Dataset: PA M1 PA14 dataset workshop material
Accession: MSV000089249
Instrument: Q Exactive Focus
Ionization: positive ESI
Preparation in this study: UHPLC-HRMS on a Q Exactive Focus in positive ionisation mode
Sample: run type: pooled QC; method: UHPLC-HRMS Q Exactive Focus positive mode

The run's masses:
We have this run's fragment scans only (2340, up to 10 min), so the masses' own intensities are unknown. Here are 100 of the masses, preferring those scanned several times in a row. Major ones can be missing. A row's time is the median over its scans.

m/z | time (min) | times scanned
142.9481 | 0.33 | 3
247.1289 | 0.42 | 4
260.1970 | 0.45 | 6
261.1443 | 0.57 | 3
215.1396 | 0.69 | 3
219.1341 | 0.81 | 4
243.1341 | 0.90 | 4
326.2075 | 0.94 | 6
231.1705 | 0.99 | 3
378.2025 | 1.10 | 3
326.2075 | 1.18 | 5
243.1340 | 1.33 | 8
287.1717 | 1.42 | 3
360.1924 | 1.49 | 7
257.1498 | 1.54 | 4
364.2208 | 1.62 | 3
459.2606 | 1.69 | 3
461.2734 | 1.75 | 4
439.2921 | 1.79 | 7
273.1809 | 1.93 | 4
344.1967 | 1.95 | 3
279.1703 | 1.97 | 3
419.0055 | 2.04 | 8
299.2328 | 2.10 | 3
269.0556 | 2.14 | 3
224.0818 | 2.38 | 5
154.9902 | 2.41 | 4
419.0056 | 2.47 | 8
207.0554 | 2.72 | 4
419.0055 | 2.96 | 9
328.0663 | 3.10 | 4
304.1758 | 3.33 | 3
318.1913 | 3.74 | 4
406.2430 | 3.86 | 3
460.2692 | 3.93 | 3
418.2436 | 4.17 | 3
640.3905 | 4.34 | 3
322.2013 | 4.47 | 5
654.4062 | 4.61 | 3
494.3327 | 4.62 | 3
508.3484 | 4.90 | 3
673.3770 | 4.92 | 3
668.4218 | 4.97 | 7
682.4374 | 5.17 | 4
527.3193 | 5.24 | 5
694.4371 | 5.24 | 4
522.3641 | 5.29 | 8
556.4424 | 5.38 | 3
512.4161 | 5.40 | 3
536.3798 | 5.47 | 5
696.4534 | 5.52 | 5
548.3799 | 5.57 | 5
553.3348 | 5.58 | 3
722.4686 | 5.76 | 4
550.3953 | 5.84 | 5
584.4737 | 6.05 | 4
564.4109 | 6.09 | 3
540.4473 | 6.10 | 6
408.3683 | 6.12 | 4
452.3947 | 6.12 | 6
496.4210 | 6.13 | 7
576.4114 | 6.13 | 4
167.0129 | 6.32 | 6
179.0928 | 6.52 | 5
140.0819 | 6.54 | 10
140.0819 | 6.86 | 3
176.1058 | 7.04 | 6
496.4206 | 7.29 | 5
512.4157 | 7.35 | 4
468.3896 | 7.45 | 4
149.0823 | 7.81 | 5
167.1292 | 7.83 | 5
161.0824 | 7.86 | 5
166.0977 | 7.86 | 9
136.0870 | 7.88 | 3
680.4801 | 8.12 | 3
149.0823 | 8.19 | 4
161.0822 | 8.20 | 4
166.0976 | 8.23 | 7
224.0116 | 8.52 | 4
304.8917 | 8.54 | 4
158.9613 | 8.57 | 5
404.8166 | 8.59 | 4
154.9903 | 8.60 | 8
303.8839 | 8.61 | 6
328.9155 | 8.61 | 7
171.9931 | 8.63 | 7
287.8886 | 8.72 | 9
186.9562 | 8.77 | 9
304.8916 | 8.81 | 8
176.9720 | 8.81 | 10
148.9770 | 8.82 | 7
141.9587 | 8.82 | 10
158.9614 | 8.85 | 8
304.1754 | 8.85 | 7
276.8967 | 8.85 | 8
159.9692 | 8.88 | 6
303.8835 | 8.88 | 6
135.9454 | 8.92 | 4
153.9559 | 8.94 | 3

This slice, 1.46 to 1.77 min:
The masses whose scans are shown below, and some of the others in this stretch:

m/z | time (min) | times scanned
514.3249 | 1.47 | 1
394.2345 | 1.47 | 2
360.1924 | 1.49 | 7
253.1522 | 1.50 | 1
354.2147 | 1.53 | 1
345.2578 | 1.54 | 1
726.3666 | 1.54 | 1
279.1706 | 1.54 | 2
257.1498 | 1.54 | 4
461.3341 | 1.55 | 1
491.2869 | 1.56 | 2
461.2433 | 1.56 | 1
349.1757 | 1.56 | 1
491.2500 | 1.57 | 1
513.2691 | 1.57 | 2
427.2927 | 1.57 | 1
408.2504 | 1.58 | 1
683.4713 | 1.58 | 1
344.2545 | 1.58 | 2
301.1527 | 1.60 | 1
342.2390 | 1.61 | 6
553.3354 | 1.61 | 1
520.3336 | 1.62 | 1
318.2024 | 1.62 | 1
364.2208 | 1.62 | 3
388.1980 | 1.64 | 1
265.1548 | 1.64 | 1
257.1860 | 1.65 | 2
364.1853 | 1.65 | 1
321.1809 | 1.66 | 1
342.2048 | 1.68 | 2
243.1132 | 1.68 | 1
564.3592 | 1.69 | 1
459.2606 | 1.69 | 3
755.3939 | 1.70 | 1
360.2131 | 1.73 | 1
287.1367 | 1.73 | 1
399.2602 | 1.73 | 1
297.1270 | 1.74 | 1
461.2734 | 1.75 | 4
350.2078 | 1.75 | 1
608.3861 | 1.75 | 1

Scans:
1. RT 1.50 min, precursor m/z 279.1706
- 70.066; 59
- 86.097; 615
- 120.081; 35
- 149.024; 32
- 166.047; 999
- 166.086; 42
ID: Ion C15H23N2O3+, likely [M+H]+ of C15H22N2O3; structure open.

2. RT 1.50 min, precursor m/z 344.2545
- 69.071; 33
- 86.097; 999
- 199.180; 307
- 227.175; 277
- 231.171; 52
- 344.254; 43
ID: Ion C17H34N3O4+, likely [M+H]+ of C17H33N3O4; structure open.
Possible structures for C17H33N3O4 [M+H]+ (probability): 0.18 Ile-Ile-Val, CCC(C)C(N)C(=O)NC(C(=O)NC(C(=O)O)C(C)C)C(C)CC; 0.07 Leu-Ile-Val, CCC(C)C(NC(=O)C(N)CC(C)C)C(=O)NC(C(=O)O)C(C)C; 0.07 Ile-Leu-Val, CCC(C)C(N)C(=O)NC(CC(C)C)C(=O)NC(C(=O)O)C(C)C; 0.05 Leu-Leu-Val, CC(C)CC(N)C(=O)NC(CC(C)C)C(=O)NC(C(=O)O)C(C)C; 0.63 other
Peak assignments: 344.254 C17H34N3O4+ precursor; 231.171 C11H23N2O3+; 227.175 C12H23N2O2+; 199.180 C11H23N2O+; 86.097 C5H12N+

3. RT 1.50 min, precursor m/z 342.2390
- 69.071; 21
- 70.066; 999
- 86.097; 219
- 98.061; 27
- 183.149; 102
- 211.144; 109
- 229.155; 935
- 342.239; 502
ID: C17H31N3O4, seen as [M+H]+. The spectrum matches diprotin A, C(=O)(O)C(NC(=O)C1CCCN1C(=O)C(N)C(C)CC)C(C)CC (MSI level 2). A positional isomer or stereoisomer could give the same spectrum. Class: Organic acids and derivatives > Carboxylic acids and derivatives.
Peak assignments: 342.239 C17H32N3O4+ precursor; 229.155 C11H21N2O3+; 211.144 C11H19N2O2+; 183.149 C10H19N2O+; 98.061 C5H8NO+; 86.097 C5H12N+; 70.066 C4H8N+; 69.071 C5H9+

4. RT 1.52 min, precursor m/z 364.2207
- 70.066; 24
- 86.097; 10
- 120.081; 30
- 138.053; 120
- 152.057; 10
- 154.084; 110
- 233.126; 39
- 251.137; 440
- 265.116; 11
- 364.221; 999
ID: Appears at about the same time as scan 3, and the two masses fit one molecule, C17H31N3O4, as [M+H]+ there and [M+Na]+ here. [M+Na]+ of C17H31N3O4; a weak lead is diprotin A, CCC(C)C(N)C(=O)N1CCCC1C(=O)NC(C(=O)O)C(C)CC or something close to it.
Possible structures for C17H31N3O4 [M+Na]+ (probability): 0.20 diprotin A, CCC(C)C(N)C(=O)N1CCCC1C(=O)NC(C(=O)O)C(C)CC; 0.80 other
Peak assignments: 364.221 C17H31N3NaO4+ precursor; 251.137 C11H20N2NaO3+; 233.126 C11H18N2NaO2+; 154.084 C6H13NNaO2+; 138.053 C5H9NNaO2+; 120.081 C8H10N+; 70.066 C4H8N+

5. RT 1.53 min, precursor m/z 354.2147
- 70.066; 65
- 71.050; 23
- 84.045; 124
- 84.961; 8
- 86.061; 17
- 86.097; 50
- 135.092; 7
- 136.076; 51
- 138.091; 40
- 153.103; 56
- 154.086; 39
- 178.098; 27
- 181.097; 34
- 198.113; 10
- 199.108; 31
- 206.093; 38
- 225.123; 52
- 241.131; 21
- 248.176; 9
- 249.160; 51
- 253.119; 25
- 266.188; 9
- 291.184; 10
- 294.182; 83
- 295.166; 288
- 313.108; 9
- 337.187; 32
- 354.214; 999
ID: Ion C16H28N5O4+, likely [M+H]+ of C16H27N5O4; structure open. Class: Carboxylic acids and derivatives.
Peak assignments: 354.214 C16H28N5O4+ precursor; 337.187 C16H25N4O4+; 295.166 C15H23N2O4+; 294.182 C15H24N3O3+; 253.119 C12H17N2O4+; 249.160 C14H21N2O2+; 241.131 C10H17N4O3+; 225.123 C11H17N2O3+; 206.093 C10H12N3O2+; 199.108 C9H15N2O3+; 181.097 C9H13N2O2+; 178.098 C9H12N3O+; 154.086 C8H12NO2+; 153.103 C8H13N2O+; 138.091 C8H12NO+; 136.076 C8H10NO+; 86.097 C5H12N+; 86.061 C4H8NO+; 84.045 C4H6NO+; 71.050 C4H7O+; 70.066 C4H8N+

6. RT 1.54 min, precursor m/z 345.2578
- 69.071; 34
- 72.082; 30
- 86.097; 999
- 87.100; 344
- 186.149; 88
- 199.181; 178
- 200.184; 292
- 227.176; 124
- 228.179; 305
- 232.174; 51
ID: [M+H]+ of C17H33N3O4; a weak lead is Leu-Ile-Val, CCC(C)C(NC(=O)C(N)CC(C)C)C(=O)NC(C(=O)O)C(C)C or something close to it. The selected precursor is its M+1 isotope peak.

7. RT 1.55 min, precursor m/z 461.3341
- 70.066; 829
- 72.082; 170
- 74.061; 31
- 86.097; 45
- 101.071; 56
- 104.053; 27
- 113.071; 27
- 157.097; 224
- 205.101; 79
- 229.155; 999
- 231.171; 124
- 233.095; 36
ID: Ion formula probably C22H45N4O6+. Another ion of the same compound would help confirm this.
Peak assignments: 231.171 C11H23N2O3+; 229.155 C11H21N2O3+; 205.101 C16H13+; 157.097 C7H13N2O2+; 101.071 C4H9N2O+; 86.097 C5H12N+; 72.082 C4H10N+; 70.066 C4H8N+

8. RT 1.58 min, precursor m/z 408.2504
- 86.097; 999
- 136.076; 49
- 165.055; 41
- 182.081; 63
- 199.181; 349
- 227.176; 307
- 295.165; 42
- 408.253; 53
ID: [M+H]+ of C21H33N3O5; a weak lead is Ile-Ile-Tyr, CCC(C)C(N)C(=O)NC(C(=O)NC(Cc1ccc(O)cc1)C(=O)O)C(C)CC or something close to it. Class: Polypeptides.
Possible structures for C21H33N3O5 [M+H]+ (probability): 0.14 Ile-Ile-Tyr, CCC(C)C(N)C(=O)NC(C(=O)NC(Cc1ccc(O)cc1)C(=O)O)C(C)CC; 0.08 Ile-Leu-Tyr, CCC(C)C(N)C(=O)NC(CC(C)C)C(=O)NC(Cc1ccc(O)cc1)C(=O)O; 0.06 Leu-Leu-Tyr, CC(C)CC(N)C(=O)NC(CC(C)C)C(=O)NC(Cc1ccc(O)cc1)C(=O)O; 0.06 Leu-Ile-Tyr, CCC(C)C(NC(=O)C(N)CC(C)C)C(=O)NC(Cc1ccc(O)cc1)C(=O)O; 0.66 other
Peak assignments: 408.253 C21H34N3O5+ precursor; 295.165 C15H23N2O4+; 227.176 C12H23N2O2+; 199.181 C11H23N2O+; 182.081 C9H12NO3+; 165.055 C9H9O3+; 136.076 C8H10NO+; 86.097 C5H12N+

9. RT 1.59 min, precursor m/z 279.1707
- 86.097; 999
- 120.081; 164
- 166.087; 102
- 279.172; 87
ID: [M+H]+ of C15H22N2O3; a weak lead is H-Leu-Phe-OH, CC(C)CC(N)C(=O)NC(Cc1ccccc1)C(=O)O or something close to it. Class: Carboxylic acids and derivatives.
Peak assignments: 279.172 C15H23N2O3+ precursor; 166.087 C9H12NO2+; 120.081 C8H10N+; 86.097 C5H12N+

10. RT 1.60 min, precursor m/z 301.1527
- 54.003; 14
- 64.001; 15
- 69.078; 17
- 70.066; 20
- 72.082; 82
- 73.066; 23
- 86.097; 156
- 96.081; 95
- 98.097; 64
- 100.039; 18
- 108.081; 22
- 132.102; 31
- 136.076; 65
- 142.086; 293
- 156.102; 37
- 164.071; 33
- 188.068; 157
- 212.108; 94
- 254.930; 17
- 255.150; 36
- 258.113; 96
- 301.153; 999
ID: Comes out with scan 9, and the two masses fit one molecule, C15H22N2O3, as [M+H]+ there and [M+Na]+ here. [M+Na]+ of C15H22N2O3; a weak lead is H-Leu-Phe-OH, CC(C)CC(N)C(=O)NC(Cc1ccccc1)C(=O)O or something close to it. Class: Carboxylic acids and derivatives. Another ion of the same compound would help confirm this.
Peak assignments: 301.153 C15H22N2NaO3+ precursor; 212.108 C14H14NO+; 188.068 C9H11NNaO2+; 164.071 C9H10NO2+; 156.102 C8H14NO2+; 142.086 C7H12NO2+; 136.076 C8H10NO+; 132.102 C6H14NO2+; 108.081 C7H10N+; 100.039 C4H6NO2+; 98.097 C6H12N+; 96.081 C6H10N+; 86.097 C5H12N+; 73.066 C4H9O+; 72.082 C4H10N+; 70.066 C4H8N+

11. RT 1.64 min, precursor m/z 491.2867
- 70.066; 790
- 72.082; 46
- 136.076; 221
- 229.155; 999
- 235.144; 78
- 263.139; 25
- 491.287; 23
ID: Ion formula probably C25H39N4O6+.
Peak assignments: 491.287 C25H39N4O6+ precursor; 235.144 C13H19N2O2+; 229.155 C11H21N2O3+; 136.076 C8H10NO+; 72.082 C4H10N+; 70.066 C4H8N+

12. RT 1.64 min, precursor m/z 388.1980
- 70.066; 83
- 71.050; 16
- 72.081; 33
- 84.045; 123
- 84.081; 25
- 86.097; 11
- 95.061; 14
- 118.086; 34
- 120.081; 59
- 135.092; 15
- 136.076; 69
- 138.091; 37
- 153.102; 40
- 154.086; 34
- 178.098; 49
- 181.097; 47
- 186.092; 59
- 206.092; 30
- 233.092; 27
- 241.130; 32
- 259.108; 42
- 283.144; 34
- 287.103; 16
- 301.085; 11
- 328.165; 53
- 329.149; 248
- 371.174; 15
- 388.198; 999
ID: Ion C19H26N5O4+, likely [M+H]+ of C19H25N5O4; structure open. Class: Carboxylic acids and derivatives.
Peak assignments: 388.198 C19H26N5O4+ precursor; 329.149 C18H21N2O4+; 328.165 C18H22N3O3+; 287.103 C15H15N2O4+; 283.144 C17H19N2O2+; 259.108 C14H15N2O3+; 241.130 C10H17N4O3+; 233.092 C12H13N2O3+; 206.092 C10H12N3O2+; 186.092 C12H12NO+; 181.097 C9H13N2O2+; 178.098 C9H12N3O+; 154.086 C8H12NO2+; 153.102 C8H13N2O+; 138.091 C8H12NO+; 136.076 C8H10NO+; 135.092 C8H11N2+; 120.081 C8H10N+; 118.086 C5H12NO2+; 95.061 C5H7N2+; 86.097 C5H12N+; 84.081 C5H10N+; 84.045 C4H6NO+; 72.081 C4H10N+; 71.050 C4H7O+; 70.066 C4H8N+

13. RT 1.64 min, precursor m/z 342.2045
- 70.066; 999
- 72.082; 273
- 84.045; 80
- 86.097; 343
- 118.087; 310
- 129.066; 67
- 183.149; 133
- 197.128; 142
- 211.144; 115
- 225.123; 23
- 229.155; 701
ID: Small ions: 129.066 C5H9N2O2+, 118.087 C5H12NO2+, 86.097 C5H12N+, 84.045 C4H6NO+. Formula: undetermined. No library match.

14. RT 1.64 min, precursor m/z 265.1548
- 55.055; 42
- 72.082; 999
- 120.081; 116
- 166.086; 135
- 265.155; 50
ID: Likely Valylphenylalanine, CC(C)C(N)C(=O)NC(Cc1ccccc1)C(=O)O or a close isomer (C14H20N2O3, [M+H]+). Class: Carboxylic acids and derivatives.
Peak assignments: 265.155 C14H21N2O3+ precursor; 166.086 C9H12NO2+; 120.081 C8H10N+; 72.082 C4H10N+; 55.055 C4H7+

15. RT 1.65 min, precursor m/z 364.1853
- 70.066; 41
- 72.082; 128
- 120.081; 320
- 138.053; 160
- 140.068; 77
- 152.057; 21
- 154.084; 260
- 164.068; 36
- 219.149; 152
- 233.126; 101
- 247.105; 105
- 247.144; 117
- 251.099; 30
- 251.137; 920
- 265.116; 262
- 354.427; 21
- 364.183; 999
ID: Ion C16H27N3NaO5+, likely [M+Na]+ of C16H27N3O5; structure open.
Peak assignments: 364.183 C16H27N3NaO5+ precursor; 265.116 C11H18N2NaO4+; 251.137 C11H20N2NaO3+; 247.144 C14H19N2O2+; 247.105 C11H16N2NaO3+; 233.126 C11H18N2NaO2+; 219.149 C13H19N2O+; 154.084 C6H13NNaO2+; 140.068 C5H11NNaO2+; 138.053 C5H9NNaO2+; 120.081 C8H10N+; 72.082 C4H10N+; 70.066 C4H8N+

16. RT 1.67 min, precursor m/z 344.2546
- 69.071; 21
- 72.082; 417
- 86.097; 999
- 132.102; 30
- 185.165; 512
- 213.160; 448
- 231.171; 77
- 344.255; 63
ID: Ion C17H34N3O4+, likely [M+H]+ of C17H33N3O4; structure open. Class: Polypeptides.
Possible structures for C17H33N3O4 [M+H]+ (probability): 0.06 Val-Ile-Ile, CCC(C)C(NC(=O)C(NC(=O)C(N)C(C)C)C(C)CC)C(=O)O; 0.04 Val-Ile-Leu, CCC(C)C(NC(=O)C(N)C(C)C)C(=O)NC(CC(C)C)C(=O)O; 0.03 Val-Leu-Ile, CCC(C)C(NC(=O)C(CC(C)C)NC(=O)C(N)C(C)C)C(=O)O; 0.87 other
Peak assignments: 344.255 C17H34N3O4+ precursor; 231.171 C11H23N2O3+; 213.160 C11H21N2O2+; 185.165 C10H21N2O+; 86.097 C5H12N+; 72.082 C4H10N+

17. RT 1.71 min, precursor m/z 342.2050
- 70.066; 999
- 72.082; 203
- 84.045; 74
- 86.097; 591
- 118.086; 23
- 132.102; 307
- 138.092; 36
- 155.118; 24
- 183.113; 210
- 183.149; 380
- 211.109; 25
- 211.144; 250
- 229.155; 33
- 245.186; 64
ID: Small ions: 132.102 C6H14NO2+, 86.097 C5H12N+, 84.045 C4H6NO+. Formula: undetermined. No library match.

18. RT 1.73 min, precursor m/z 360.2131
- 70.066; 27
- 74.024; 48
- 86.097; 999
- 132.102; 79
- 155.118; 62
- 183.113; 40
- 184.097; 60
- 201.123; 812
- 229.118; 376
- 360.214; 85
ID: [M+H]+ of C16H29N3O6; a weak lead is Asp-Ile-Ile, CCC(C)C(NC(=O)C(NC(=O)C(N)CC(=O)O)C(C)CC)C(=O)O or something close to it.
Peak assignments: 360.214 C16H30N3O6+ precursor; 229.118 C10H17N2O4+; 201.123 C9H17N2O3+; 184.097 C9H14NO3+; 155.118 C8H15N2O+; 132.102 C6H14NO2+; 86.097 C5H12N+; 74.024 C2H4NO2+

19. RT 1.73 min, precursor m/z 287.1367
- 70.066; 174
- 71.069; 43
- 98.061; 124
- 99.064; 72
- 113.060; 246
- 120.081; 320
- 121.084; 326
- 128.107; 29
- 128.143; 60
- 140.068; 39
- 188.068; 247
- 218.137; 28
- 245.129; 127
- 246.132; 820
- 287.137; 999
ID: Ion C14H20N2NaO3+, likely [M+Na]+ of C14H20N2O3; structure open. Class: Carboxylic acids and derivatives.
Possible structures for C14H20N2O3 [M+Na]+ (probability): 0.06 Phenylalanylvaline, CC(C)C(NC(=O)C(N)Cc1ccccc1)C(=O)O; 0.05 Valylphenylalanine, CC(C)C(N)C(=O)NC(Cc1ccccc1)C(=O)O; 0.89 other
Peak assignments: 287.137 C14H20N2NaO3+ precursor; 245.129 C14H17N2O2+; 188.068 C9H11NNaO2+; 140.068 C5H11NNaO2+; 128.143 C8H18N+; 120.081 C8H10N+; 113.060 C6H9O2+; 98.061 C5H8NO+; 70.066 C4H8N+

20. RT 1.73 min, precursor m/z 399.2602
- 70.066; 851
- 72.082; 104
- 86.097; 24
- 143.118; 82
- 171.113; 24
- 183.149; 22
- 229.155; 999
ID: [M+H]+ of C19H34N4O5; a weak lead is CCC(C)C(NC(=O)C1CCCN1C(=O)C(NC(=O)C(C)N)C(C)C)C(=O)O or something close to it.
Possible structures for C19H34N4O5 [M+H]+ (probability): 0.36 CCC(C)C(NC(=O)C1CCCN1C(=O)C(NC(=O)C(C)N)C(C)C)C(=O)O; 0.03 CC(C)CC(NC(=O)C1CCCN1C(=O)C(NC(=O)C(C)N)C(C)C)C(=O)O (in silico); 0.61 other
Peak assignments: 229.155 C11H21N2O3+; 143.118 C7H15N2O+; 72.082 C4H10N+; 70.066 C4H8N+

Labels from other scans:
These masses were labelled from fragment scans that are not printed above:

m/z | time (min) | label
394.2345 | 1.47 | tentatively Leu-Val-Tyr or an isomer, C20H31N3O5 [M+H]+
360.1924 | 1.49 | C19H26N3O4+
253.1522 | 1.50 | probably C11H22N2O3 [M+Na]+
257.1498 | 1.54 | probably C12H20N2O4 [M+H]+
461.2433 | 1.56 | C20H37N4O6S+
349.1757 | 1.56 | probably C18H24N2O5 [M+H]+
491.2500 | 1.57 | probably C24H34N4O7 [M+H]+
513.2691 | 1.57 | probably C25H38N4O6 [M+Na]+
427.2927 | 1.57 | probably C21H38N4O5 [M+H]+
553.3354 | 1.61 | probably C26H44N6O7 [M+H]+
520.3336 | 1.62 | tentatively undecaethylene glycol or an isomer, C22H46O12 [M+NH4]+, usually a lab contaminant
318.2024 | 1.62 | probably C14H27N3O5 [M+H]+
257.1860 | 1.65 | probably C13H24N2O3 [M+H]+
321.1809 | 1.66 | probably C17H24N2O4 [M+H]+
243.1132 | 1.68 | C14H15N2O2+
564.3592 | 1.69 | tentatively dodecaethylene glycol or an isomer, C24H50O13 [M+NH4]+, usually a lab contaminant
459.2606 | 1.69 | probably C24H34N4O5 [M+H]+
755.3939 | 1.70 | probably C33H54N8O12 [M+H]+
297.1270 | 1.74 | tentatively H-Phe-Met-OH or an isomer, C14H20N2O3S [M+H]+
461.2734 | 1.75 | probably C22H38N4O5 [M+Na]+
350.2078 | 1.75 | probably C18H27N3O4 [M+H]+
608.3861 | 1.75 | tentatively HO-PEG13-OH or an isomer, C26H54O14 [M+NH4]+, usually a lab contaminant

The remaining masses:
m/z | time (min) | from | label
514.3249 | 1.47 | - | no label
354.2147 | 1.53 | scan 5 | probably C16H27N5O4 [M+H]+
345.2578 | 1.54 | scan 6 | perhaps an isotope peak of C17H34N3O4+
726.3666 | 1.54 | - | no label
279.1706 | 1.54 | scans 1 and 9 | tentatively H-Leu-Phe-OH or an isomer, C15H22N2O3 [M+H]+
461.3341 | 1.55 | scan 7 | tentatively C22H45N4O6+
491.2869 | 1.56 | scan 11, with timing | probably [M+H]+ of the molecule that gives 513.2691 (C25H38N4O6)
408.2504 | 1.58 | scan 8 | tentatively Ile-Ile-Tyr or an isomer, C21H33N3O5 [M+H]+
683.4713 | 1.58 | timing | probably [2M+H]+ of the molecule that gives 342.2390 (putatively diprotin A or an isomer)
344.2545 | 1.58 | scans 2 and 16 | probably C17H33N3O4 [M+H]+
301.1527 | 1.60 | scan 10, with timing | probably [M+Na]+ of the molecule that gives 279.1706 (tentatively H-Leu-Phe-OH or an isomer)
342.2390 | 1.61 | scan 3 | putatively diprotin A or an isomer, C17H31N3O4 [M+H]+
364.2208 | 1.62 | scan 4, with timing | probably [M+Na]+ of the molecule that gives 342.2390 (putatively diprotin A or an isomer)
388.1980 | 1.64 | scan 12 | probably C19H25N5O4 [M+H]+
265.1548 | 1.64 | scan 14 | likely Valylphenylalanine or an isomer, C14H20N2O3 [M+H]+
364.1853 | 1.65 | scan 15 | probably C16H27N3O5 [M+Na]+
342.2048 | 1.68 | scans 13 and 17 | no label
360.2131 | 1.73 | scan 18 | tentatively Asp-Ile-Ile or an isomer, C16H29N3O6 [M+H]+
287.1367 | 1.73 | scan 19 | probably C14H20N2O3 [M+Na]+
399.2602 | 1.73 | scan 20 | tentatively CCC(C)C(NC(=O)C1CCCN1C(=O)C(NC(=O)C(C)N)C(C)C)C(=O)O or an isomer, C19H34N4O5 [M+H]+

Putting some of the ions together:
- At 1.54 min, 2 masses probably come from one molecule, tentatively H-Leu-Phe-OH or an isomer (C15H22N2O3): 279.1706 [M+H]+ and 301.1527 [M+Na]+.
- At 1.57 min, 2 masses probably come from one molecule, C25H38N4O6: 513.2691 [M+Na]+ and 491.2869 [M+H]+.
- At 1.61 min, 3 masses probably come from one molecule, putatively diprotin A or an isomer (C17H31N3O4): 342.2390 [M+H]+, 364.2208 [M+Na]+ and 683.4713 [2M+H]+.